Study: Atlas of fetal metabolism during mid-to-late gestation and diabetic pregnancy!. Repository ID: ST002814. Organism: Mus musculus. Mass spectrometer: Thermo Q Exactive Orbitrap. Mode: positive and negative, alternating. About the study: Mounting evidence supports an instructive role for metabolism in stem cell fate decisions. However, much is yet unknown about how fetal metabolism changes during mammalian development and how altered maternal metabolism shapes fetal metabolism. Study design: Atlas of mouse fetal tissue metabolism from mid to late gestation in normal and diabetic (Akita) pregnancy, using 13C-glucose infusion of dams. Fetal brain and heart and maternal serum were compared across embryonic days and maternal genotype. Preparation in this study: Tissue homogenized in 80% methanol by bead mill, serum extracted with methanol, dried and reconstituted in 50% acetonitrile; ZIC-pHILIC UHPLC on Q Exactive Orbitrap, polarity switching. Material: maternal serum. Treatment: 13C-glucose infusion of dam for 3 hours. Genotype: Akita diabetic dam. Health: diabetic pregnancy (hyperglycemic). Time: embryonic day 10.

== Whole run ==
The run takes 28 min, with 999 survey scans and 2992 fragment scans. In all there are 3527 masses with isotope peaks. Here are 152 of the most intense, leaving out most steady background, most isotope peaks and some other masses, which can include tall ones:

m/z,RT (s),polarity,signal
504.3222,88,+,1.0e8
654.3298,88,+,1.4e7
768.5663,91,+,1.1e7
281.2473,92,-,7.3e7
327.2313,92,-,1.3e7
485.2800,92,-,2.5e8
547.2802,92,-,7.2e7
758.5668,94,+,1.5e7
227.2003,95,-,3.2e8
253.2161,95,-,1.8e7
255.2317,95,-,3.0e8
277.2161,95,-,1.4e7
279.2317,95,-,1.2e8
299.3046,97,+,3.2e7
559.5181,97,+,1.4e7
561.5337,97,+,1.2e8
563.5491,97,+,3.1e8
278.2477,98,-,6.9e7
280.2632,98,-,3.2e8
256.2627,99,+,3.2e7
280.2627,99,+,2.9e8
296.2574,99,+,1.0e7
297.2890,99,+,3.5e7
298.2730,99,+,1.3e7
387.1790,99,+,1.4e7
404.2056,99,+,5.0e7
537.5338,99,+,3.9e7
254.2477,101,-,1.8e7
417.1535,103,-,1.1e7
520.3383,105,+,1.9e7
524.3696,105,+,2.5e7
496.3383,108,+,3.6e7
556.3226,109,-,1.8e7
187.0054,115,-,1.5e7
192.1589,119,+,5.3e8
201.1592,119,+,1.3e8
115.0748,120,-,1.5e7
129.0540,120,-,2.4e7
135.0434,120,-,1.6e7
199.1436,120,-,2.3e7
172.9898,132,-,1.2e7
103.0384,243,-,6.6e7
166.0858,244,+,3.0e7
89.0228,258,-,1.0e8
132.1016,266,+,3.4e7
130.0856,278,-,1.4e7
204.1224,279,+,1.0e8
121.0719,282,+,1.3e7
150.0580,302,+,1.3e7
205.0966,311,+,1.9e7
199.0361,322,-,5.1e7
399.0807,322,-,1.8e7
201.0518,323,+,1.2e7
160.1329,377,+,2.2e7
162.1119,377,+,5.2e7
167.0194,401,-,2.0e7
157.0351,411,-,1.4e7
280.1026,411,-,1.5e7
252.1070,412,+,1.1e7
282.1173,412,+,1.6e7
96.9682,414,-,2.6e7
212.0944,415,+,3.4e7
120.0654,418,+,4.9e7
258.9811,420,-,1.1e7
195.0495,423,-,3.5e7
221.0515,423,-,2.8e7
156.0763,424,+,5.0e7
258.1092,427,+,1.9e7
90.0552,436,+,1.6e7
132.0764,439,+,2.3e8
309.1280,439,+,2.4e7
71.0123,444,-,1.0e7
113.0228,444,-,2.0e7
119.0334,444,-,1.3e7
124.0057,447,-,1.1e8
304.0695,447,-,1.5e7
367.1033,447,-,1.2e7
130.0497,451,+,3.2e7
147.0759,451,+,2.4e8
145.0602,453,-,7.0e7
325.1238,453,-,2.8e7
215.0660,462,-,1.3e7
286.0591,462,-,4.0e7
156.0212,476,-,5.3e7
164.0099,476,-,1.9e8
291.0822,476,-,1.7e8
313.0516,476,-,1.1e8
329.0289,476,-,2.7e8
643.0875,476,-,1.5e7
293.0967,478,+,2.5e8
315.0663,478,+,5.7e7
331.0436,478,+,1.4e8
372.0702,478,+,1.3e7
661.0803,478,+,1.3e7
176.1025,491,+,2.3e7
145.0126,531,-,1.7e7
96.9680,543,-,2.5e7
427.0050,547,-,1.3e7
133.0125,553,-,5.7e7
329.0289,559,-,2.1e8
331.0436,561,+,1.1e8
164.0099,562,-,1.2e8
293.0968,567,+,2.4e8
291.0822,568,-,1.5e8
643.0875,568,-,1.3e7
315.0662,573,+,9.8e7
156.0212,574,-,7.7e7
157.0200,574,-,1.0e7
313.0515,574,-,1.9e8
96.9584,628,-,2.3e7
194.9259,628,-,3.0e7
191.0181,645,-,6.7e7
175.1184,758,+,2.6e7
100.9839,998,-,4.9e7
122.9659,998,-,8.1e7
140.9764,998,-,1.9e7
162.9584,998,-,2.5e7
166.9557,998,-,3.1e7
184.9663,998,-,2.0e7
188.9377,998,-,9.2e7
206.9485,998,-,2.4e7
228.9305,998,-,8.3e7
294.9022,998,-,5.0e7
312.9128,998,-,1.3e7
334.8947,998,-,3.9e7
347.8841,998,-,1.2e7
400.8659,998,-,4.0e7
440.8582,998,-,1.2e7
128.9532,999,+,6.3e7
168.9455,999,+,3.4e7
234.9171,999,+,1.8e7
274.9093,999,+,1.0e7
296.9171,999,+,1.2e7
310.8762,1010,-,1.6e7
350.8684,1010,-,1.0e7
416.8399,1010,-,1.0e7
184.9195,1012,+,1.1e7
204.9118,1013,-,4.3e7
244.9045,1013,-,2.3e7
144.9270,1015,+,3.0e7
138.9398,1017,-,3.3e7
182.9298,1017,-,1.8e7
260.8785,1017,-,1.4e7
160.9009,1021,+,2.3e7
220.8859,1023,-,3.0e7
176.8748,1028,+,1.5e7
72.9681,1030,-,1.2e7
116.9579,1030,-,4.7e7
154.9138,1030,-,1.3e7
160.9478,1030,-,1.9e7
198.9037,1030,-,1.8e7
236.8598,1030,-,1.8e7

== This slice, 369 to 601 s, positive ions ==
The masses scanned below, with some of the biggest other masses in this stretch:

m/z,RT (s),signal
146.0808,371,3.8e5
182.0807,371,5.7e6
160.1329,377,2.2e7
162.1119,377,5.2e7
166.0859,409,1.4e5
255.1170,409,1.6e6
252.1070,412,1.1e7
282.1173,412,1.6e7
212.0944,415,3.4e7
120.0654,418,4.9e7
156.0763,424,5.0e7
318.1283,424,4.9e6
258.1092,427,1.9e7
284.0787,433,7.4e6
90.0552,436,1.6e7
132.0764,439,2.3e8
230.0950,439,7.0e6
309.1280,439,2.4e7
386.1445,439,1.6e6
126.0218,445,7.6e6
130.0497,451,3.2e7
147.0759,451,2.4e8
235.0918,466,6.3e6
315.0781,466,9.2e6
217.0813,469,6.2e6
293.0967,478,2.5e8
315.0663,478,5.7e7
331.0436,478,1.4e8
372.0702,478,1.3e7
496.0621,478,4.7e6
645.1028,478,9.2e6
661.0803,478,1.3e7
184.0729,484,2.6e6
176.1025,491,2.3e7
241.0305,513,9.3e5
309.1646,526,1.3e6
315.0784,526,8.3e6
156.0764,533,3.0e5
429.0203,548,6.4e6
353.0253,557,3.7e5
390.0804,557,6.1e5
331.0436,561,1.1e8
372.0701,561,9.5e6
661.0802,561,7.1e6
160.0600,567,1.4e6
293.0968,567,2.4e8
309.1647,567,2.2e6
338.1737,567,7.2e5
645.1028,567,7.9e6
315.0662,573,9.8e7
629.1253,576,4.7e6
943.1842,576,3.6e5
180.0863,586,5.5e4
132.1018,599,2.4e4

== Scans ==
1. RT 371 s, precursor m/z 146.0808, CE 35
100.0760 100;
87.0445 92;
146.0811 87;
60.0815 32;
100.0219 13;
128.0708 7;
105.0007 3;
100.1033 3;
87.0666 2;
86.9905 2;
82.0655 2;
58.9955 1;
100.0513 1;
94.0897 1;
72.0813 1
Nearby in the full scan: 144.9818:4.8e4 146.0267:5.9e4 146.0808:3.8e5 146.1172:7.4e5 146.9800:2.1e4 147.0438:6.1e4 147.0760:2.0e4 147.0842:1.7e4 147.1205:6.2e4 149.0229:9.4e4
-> C6H12NO3+; most likely C6H11NO3 as [M+H]+. No structure assigned. Confidence 0.84. The spectrum may be mixed.
Annotated peaks: 60.0815 C3H10N+ | 87.0445 C4H7O2+ | 100.0760 C5H10NO+ | 128.0708 C6H10NO2+ | 146.0811 precursor

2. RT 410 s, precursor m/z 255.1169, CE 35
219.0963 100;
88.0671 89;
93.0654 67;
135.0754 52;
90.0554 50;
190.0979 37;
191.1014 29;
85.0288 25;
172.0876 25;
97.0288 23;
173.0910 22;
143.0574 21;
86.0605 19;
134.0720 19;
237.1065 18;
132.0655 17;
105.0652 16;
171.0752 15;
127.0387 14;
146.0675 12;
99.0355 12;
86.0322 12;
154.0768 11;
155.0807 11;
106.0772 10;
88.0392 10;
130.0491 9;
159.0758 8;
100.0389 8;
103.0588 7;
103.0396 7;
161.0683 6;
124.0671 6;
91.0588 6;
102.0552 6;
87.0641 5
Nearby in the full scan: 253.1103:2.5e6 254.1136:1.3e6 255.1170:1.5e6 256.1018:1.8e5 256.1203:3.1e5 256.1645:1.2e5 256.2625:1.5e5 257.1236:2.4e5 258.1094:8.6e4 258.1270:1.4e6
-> Precursor loses H2O to 237.1065, 2 H2O to 219.0963, CH2O2 + H2O to 191.1014, C6H10O5 to 93.0654. Fragments with one fitting formula: 132.0655 C5H10NO3+, 105.0652 C3H9N2O2+, 102.0552 C4H8NO2+, 100.0389 C4H6NO2+, 90.0554 C3H8NO2+, 88.0392 C3H6NO2+, 86.0605 C4H8NO+, 85.0288 C4H5O2+. No formula scored well. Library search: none.

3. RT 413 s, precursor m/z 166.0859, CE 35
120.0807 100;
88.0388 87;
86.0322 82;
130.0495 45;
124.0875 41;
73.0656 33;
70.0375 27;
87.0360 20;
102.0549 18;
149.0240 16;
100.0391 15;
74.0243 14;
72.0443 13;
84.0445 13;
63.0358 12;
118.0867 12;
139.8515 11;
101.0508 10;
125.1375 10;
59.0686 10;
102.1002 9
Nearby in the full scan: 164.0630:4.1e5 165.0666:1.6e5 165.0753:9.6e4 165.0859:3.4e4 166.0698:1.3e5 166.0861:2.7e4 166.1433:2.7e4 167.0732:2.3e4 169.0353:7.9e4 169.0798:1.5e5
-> C9H12NO2+; most likely C9H11NO2 as [M+H]+. No structure assigned. Confidence 0.79. The spectrum may be mixed.
Ranked candidates for C9H11NO2 [M+H]+: Phenylalanine, NC(Cc1ccccc1)C(=O)O, p=0.27 | none of these, p=0.73
Annotated peaks: 72.0443 C3H6NO+ | 73.0656 C4H9O+ | 74.0243 C2H4NO2+ | 84.0445 C4H6NO+ | 88.0388 C3H6NO2+ | 100.0391 C4H6NO2+ | 102.0549 C4H8NO2+ | 120.0807 C8H10N+

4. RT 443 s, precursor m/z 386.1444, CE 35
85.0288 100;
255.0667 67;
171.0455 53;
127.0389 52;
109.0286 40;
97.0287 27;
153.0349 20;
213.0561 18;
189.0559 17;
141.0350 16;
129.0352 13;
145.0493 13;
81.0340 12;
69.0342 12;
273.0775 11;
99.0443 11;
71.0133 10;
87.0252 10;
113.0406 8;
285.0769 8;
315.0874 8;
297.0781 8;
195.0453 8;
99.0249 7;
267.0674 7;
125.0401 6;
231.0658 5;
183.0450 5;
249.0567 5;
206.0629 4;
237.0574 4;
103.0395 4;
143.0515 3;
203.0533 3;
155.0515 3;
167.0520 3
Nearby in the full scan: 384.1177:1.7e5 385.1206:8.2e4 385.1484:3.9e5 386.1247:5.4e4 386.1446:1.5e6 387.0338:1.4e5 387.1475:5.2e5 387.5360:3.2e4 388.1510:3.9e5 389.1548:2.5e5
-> Fragments with one fitting formula: 85.0288 C4H5O2+, 71.0133 C3H3O2+, 69.0342 C4H5O+. No formula scored well. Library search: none.

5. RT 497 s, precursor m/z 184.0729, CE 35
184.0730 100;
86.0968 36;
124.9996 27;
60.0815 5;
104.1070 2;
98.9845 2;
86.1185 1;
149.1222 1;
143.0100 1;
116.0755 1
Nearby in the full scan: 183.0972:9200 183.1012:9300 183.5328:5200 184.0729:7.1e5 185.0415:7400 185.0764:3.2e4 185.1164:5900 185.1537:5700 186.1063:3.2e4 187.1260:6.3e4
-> The ion is C5H15NO4P+. Confidence 1.00.
Annotated peaks: 60.0815 C3H10N+ | 86.0968 C5H12N+ | 98.9845 H4O4P+ | 104.1070 C5H14NO+ | 124.9996 C2H6O4P+ | 184.0730 precursor

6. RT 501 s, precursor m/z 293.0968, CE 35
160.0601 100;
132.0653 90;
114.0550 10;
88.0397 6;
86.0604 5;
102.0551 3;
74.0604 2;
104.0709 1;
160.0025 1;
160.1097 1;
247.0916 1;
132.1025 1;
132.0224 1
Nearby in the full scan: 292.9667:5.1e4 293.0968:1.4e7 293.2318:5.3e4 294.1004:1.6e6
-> Neutral formula C10H16N2O8 ([M+H]+); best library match EDTA, SMILES O=C(O)CN(CCN(CC(=O)O)CC(=O)O)CC(=O)O.
Annotated peaks: 74.0604 C3H8NO+ | 86.0604 C4H8NO+ | 88.0397 C3H6NO2+ | 102.0551 C4H8NO2+ | 104.0709 C4H10NO2+ | 114.0550 C5H8NO2+ | 132.0653 C5H10NO3+ | 160.0601 C6H10NO4+ | 247.0916 C9H15N2O6+

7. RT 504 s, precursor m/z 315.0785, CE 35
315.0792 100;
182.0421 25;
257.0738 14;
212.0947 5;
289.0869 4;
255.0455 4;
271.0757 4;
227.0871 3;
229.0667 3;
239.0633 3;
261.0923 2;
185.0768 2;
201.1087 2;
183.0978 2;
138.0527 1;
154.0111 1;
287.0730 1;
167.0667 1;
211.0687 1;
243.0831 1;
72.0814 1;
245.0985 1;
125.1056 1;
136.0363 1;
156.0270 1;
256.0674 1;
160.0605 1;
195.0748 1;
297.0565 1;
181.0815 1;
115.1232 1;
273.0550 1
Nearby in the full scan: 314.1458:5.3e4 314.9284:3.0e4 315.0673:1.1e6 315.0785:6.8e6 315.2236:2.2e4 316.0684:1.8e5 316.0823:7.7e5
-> Formula C10H16N2O8, ion [M+Na]+. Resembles EDTA (O=C(O)CN(CCN(CC(=O)O)CC(=O)O)CC(=O)O) but not peak for peak; possibly an isomer.
Annotated peaks: 72.0814 C4H10N+ | 138.0527 C5H9NNaO2+ | 154.0111 C4H5NNaO4+ | 156.0270 C4H7NNaO4+ | 182.0421 C6H9NNaO4+ | 239.0633 C8H12N2NaO5+ | 257.0738 C8H14N2NaO6+ | 315.0792 precursor

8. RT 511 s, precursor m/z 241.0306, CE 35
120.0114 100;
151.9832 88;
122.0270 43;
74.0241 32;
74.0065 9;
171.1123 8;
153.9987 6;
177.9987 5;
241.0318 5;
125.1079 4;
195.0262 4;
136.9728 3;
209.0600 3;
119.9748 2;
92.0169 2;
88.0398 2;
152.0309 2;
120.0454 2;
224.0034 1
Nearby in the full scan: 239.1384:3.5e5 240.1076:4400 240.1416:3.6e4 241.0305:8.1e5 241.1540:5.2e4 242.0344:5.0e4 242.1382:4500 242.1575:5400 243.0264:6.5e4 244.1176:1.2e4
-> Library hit: Cystine; C6H12N2O4S2; [M+H]+; S(CC(N)C(=O)O)SCC(N)C(=O)O.
Annotated peaks: 74.0065 C2H4NS+ | 74.0241 C2H4NO2+ | 88.0398 C3H6NO2+ | 92.0169 C2H6NOS+ | 120.0114 C3H6NO2S+ | 122.0270 C3H8NO2S+ | 136.9728 C3H5O2S2+ | 151.9832 C3H6NO2S2+ | 153.9987 C3H8NO2S2+ | 177.9987 C5H8NO2S2+ | 195.0262 C5H11N2O2S2+ | 224.0034 C6H10NO4S2+ | 241.0318 precursor

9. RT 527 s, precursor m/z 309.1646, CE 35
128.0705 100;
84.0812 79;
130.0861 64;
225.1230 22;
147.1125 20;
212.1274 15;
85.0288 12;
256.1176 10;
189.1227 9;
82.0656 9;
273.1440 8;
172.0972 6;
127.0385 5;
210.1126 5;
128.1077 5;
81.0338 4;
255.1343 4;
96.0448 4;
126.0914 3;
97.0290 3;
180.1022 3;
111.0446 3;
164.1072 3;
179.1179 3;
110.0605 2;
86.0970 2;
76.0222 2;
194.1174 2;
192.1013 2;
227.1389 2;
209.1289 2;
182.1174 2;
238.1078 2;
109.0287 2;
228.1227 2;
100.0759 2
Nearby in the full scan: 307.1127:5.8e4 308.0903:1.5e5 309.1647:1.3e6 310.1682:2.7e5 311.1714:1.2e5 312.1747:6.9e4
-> Level 3: C12H24N2O7 | [M+H]+ | fructosyl-lysine or isomer | NC(CCCCNCC(=O)C(O)C(O)C(O)CO)C(=O)O.
Annotated peaks: 81.0338 C5H5O+ | 82.0656 C5H8N+ | 84.0812 C5H10N+ | 85.0288 C4H5O2+ | 86.0970 C5H12N+ | 96.0448 C5H6NO+ | 97.0290 C5H5O2+ | 100.0759 C5H10NO+ | 110.0605 C6H8NO+ | 111.0446 C6H7O2+ | 127.0385 C6H7O3+ | 128.0705 C6H10NO2+ | 130.0861 C6H12NO2+ | 147.1125 C6H15N2O2+ | 164.1072 C10H14NO+ | 179.1179 C10H15N2O+ | 180.1022 C10H14NO2+ | 192.1013 C11H14NO2+ | 194.1174 C11H16NO2+ | 210.1126 C11H16NO3+ | 212.1274 C11H18NO3+ | 225.1230 C11H17N2O3+ | 228.1227 C11H18NO4+ | 255.1343 C12H19N2O4+ | 273.1440 C12H21N2O5+

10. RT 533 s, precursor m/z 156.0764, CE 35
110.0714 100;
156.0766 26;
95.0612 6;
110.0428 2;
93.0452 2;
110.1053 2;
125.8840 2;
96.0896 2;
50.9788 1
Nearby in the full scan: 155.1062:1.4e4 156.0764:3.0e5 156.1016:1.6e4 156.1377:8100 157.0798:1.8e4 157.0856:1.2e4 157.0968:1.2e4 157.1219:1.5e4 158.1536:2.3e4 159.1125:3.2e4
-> Likely histidine, NC(Cc1c[nH]cn1)C(=O)O (C6H9N3O2, [M+H]+). Confidence 0.90. Likely class: Carboxylic acids and derivatives.
Ranked candidates for C6H9N3O2 [M+H]+: histidine, NC(Cc1c[nH]cn1)C(=O)O, p=0.90 | none of these, p=0.10
Annotated peaks: 95.0612 C5H7N2+ | 110.0714 C5H8N3+ histidine immonium | 156.0766 precursor

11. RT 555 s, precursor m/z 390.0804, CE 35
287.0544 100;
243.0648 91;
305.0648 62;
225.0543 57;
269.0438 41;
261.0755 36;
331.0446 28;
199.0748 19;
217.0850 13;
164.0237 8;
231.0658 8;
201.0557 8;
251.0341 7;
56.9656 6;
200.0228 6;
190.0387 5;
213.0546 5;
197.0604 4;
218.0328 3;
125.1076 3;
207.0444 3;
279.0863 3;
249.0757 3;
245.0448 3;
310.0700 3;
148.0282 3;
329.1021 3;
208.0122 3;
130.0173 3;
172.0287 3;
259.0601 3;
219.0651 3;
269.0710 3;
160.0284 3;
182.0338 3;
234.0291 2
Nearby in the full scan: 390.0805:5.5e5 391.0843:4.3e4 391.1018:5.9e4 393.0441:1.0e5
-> No formula scored well. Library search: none.

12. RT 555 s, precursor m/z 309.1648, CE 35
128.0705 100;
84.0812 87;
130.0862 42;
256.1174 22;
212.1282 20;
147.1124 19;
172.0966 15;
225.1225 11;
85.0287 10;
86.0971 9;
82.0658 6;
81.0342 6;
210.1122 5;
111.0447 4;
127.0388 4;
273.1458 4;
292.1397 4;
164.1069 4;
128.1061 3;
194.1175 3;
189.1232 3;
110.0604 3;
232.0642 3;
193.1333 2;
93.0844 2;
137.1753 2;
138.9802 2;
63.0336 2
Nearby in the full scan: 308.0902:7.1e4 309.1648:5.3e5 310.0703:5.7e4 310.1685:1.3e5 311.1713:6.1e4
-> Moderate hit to fructosyl-lysine, NC(CCCCNCC(=O)C(O)C(O)C(O)CO)C(=O)O; C12H24N2O7 as [M+H]+. The formula is firmer than the structure.
Annotated peaks: 81.0342 C5H5O+ | 82.0658 C5H8N+ | 84.0812 C5H10N+ | 85.0287 C4H5O2+ | 86.0971 C5H12N+ | 110.0604 C6H8NO+ | 111.0447 C6H7O2+ | 127.0388 C6H7O3+ | 128.0705 C6H10NO2+ | 130.0862 C6H12NO2+ | 147.1124 C6H15N2O2+ | 164.1069 C10H14NO+ | 193.1333 C11H17N2O+ | 194.1175 C11H16NO2+ | 210.1122 C11H16NO3+ | 212.1282 C11H18NO3+ | 225.1225 C11H17N2O3+ | 273.1458 C12H21N2O5+

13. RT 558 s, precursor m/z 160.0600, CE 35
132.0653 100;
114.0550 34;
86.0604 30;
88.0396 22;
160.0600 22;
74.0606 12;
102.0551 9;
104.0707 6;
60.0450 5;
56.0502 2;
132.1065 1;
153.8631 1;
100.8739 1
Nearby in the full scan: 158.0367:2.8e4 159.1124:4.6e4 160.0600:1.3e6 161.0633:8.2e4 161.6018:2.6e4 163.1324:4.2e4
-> The ion is C6H10NO4+. Confidence 1.00.
Annotated peaks: 60.0450 C2H6NO+ | 74.0606 C3H8NO+ | 86.0604 C4H8NO+ | 88.0396 C3H6NO2+ | 102.0551 C4H8NO2+ | 104.0707 C4H10NO2+ | 114.0550 C5H8NO2+ | 132.0653 C5H10NO3+ | 160.0600 precursor

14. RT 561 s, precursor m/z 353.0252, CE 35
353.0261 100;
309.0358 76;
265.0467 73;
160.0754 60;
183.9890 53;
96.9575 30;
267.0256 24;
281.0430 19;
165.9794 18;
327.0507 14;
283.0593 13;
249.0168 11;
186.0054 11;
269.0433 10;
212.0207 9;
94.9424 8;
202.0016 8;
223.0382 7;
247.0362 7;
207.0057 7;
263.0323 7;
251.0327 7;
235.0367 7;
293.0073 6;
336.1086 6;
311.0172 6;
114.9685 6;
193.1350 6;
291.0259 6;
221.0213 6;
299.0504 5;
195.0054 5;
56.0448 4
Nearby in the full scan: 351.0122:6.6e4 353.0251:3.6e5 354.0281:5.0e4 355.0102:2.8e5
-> Reads as metal adduct ion. Confidence 0.56.

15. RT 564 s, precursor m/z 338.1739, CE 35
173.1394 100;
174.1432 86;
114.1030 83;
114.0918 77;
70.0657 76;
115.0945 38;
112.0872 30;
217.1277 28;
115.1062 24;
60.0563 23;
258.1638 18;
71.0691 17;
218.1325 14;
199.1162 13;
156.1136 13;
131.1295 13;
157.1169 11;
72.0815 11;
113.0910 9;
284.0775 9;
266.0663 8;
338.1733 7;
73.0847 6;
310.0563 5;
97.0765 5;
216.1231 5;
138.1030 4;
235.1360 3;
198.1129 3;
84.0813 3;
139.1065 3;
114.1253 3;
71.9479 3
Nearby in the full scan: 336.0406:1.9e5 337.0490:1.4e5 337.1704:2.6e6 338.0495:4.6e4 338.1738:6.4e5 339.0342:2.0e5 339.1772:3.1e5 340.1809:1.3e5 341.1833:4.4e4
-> Fragments with one fitting formula: 131.1295 C5H15N4+, 97.0765 C5H9N2+, 72.0815 C4H10N+, 70.0657 C4H8N+. Possible markers: 70.0657 (proline immonium). No formula scored well. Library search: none.

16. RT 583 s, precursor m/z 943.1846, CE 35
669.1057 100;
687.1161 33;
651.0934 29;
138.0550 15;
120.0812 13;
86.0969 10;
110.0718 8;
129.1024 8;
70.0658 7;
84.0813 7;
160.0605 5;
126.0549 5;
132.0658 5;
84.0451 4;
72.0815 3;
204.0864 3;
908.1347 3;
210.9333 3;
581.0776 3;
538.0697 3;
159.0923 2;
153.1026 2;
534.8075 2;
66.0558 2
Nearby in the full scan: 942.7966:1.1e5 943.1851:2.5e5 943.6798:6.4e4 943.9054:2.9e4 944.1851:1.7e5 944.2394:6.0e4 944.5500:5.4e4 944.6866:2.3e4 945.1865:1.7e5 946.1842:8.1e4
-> Fragments with one fitting formula: 120.0812 C8H10N+, 86.0969 C5H12N+, 84.0813 C5H10N+, 70.0658 C4H8N+. No formula scored well. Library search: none.

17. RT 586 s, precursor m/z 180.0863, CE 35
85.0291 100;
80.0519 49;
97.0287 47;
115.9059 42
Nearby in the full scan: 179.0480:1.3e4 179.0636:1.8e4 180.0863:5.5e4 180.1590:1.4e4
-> The ion is C6H14NO5+. Confidence 0.92.
Annotated peaks: 85.0291 C4H5O2+ | 97.0287 C5H5O2+

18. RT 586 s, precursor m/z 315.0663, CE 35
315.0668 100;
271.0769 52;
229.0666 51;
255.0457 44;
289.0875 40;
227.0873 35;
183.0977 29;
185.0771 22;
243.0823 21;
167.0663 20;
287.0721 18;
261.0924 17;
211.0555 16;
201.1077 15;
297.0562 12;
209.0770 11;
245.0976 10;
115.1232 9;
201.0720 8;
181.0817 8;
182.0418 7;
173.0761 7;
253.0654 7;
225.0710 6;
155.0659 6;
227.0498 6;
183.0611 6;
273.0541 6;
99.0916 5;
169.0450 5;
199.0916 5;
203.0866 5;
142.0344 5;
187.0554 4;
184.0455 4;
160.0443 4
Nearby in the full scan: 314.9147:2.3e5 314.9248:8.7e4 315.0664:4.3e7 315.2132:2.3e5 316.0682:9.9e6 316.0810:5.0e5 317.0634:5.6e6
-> Precursor loses CO to 287.0721, CO2 to 271.0769, C2H4O2 to 255.0457, C3H2O3 to 229.0666. Fragments with one fitting formula: 99.0916 C5H11N2+. No formula scored well. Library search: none.

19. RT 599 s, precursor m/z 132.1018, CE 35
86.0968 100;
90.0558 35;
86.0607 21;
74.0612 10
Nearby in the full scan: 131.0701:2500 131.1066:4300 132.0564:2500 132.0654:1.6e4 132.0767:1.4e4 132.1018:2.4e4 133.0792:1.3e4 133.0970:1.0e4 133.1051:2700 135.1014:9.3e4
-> C6H14NO2+; most likely C6H13NO2 as [M+H]+. No structure assigned. Confidence 0.99.
Ranked candidates for C6H13NO2 [M+H]+: Leucine, CC(C)CC(N)C(=O)O, p=0.28 | Isoleucine, CCC(C)C(N)C(=O)O, p=0.06 | none of these, p=0.66
Annotated peaks: 74.0612 C3H8NO+ | 86.0607 C4H8NO+ | 86.0968 C5H12N+ | 90.0558 C3H8NO2+

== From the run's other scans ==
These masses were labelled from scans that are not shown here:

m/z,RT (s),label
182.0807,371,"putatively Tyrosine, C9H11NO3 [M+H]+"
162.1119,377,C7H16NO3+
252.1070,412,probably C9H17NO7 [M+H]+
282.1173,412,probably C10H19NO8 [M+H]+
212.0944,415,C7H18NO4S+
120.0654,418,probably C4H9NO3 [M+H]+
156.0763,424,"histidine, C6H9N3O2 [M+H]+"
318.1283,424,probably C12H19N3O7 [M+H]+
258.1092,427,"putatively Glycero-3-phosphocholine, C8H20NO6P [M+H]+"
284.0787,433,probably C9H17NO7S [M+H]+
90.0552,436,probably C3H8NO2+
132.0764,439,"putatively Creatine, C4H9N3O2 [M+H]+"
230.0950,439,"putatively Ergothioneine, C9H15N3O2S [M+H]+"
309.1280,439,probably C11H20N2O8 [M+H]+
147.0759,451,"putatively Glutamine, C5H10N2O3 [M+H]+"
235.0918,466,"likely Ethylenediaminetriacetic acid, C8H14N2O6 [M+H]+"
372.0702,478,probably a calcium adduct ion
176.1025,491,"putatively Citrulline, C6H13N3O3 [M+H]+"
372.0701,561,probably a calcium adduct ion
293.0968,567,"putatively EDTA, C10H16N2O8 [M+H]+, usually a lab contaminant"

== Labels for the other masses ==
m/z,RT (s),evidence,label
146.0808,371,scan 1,probably C6H11NO3 [M+H]+ (the spectrum may be mixed)
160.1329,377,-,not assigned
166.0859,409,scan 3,probably C9H11NO2 [M+H]+ (the spectrum may be mixed)
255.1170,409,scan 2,not assigned
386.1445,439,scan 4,not assigned
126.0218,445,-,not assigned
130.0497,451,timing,probably [M+H-NH3]+ of the molecule that gives 147.0759 (putatively Glutamine)
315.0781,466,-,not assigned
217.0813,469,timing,probably [M+H-H2O]+ of the molecule that gives 235.0918 (likely Ethylenediaminetriacetic acid)
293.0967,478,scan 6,"putatively EDTA, C10H16N2O8 [M+H]+, usually a lab contaminant"
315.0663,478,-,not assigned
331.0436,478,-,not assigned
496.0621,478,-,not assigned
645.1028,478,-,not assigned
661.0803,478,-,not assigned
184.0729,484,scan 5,C5H15NO4P+
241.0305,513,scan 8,"putatively Cystine, C6H12N2O4S2 [M+H]+"
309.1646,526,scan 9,"tentatively fructosyl-lysine or an isomer, C12H24N2O7 [M+H]+"
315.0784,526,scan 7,"tentatively EDTA or an isomer, C10H16N2O8 [M+Na]+, usually a lab contaminant"
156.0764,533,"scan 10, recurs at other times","likely histidine, C6H9N3O2 [M+H]+ (perhaps background, or a peak's tail)"
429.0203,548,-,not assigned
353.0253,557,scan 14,probably a metal adduct ion
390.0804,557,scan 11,not assigned
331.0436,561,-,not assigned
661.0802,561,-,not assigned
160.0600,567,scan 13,C6H10NO4+
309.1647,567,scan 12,"tentatively fructosyl-lysine or an isomer, C12H24N2O7 [M+H]+"
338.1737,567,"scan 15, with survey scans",probably an isotope peak of 337.1705
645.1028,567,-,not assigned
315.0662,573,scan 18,not assigned
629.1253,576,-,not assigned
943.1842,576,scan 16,not assigned
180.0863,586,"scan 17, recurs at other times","C6H14NO5+ (perhaps background, or a peak's tail)"
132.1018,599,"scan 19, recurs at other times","probably C6H13NO2 [M+H]+ (perhaps background, or a peak's tail)"

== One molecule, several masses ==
- At 451 s, 2 masses probably come from one molecule, putatively Glutamine (C5H10N2O3): 147.0759 [M+H]+ and 130.0497 [M+H-NH3]+.
- At 466 s, 2 masses probably come from one molecule, likely Ethylenediaminetriacetic acid (C8H14N2O6): 235.0918 [M+H]+ and 217.0813 [M+H-H2O]+.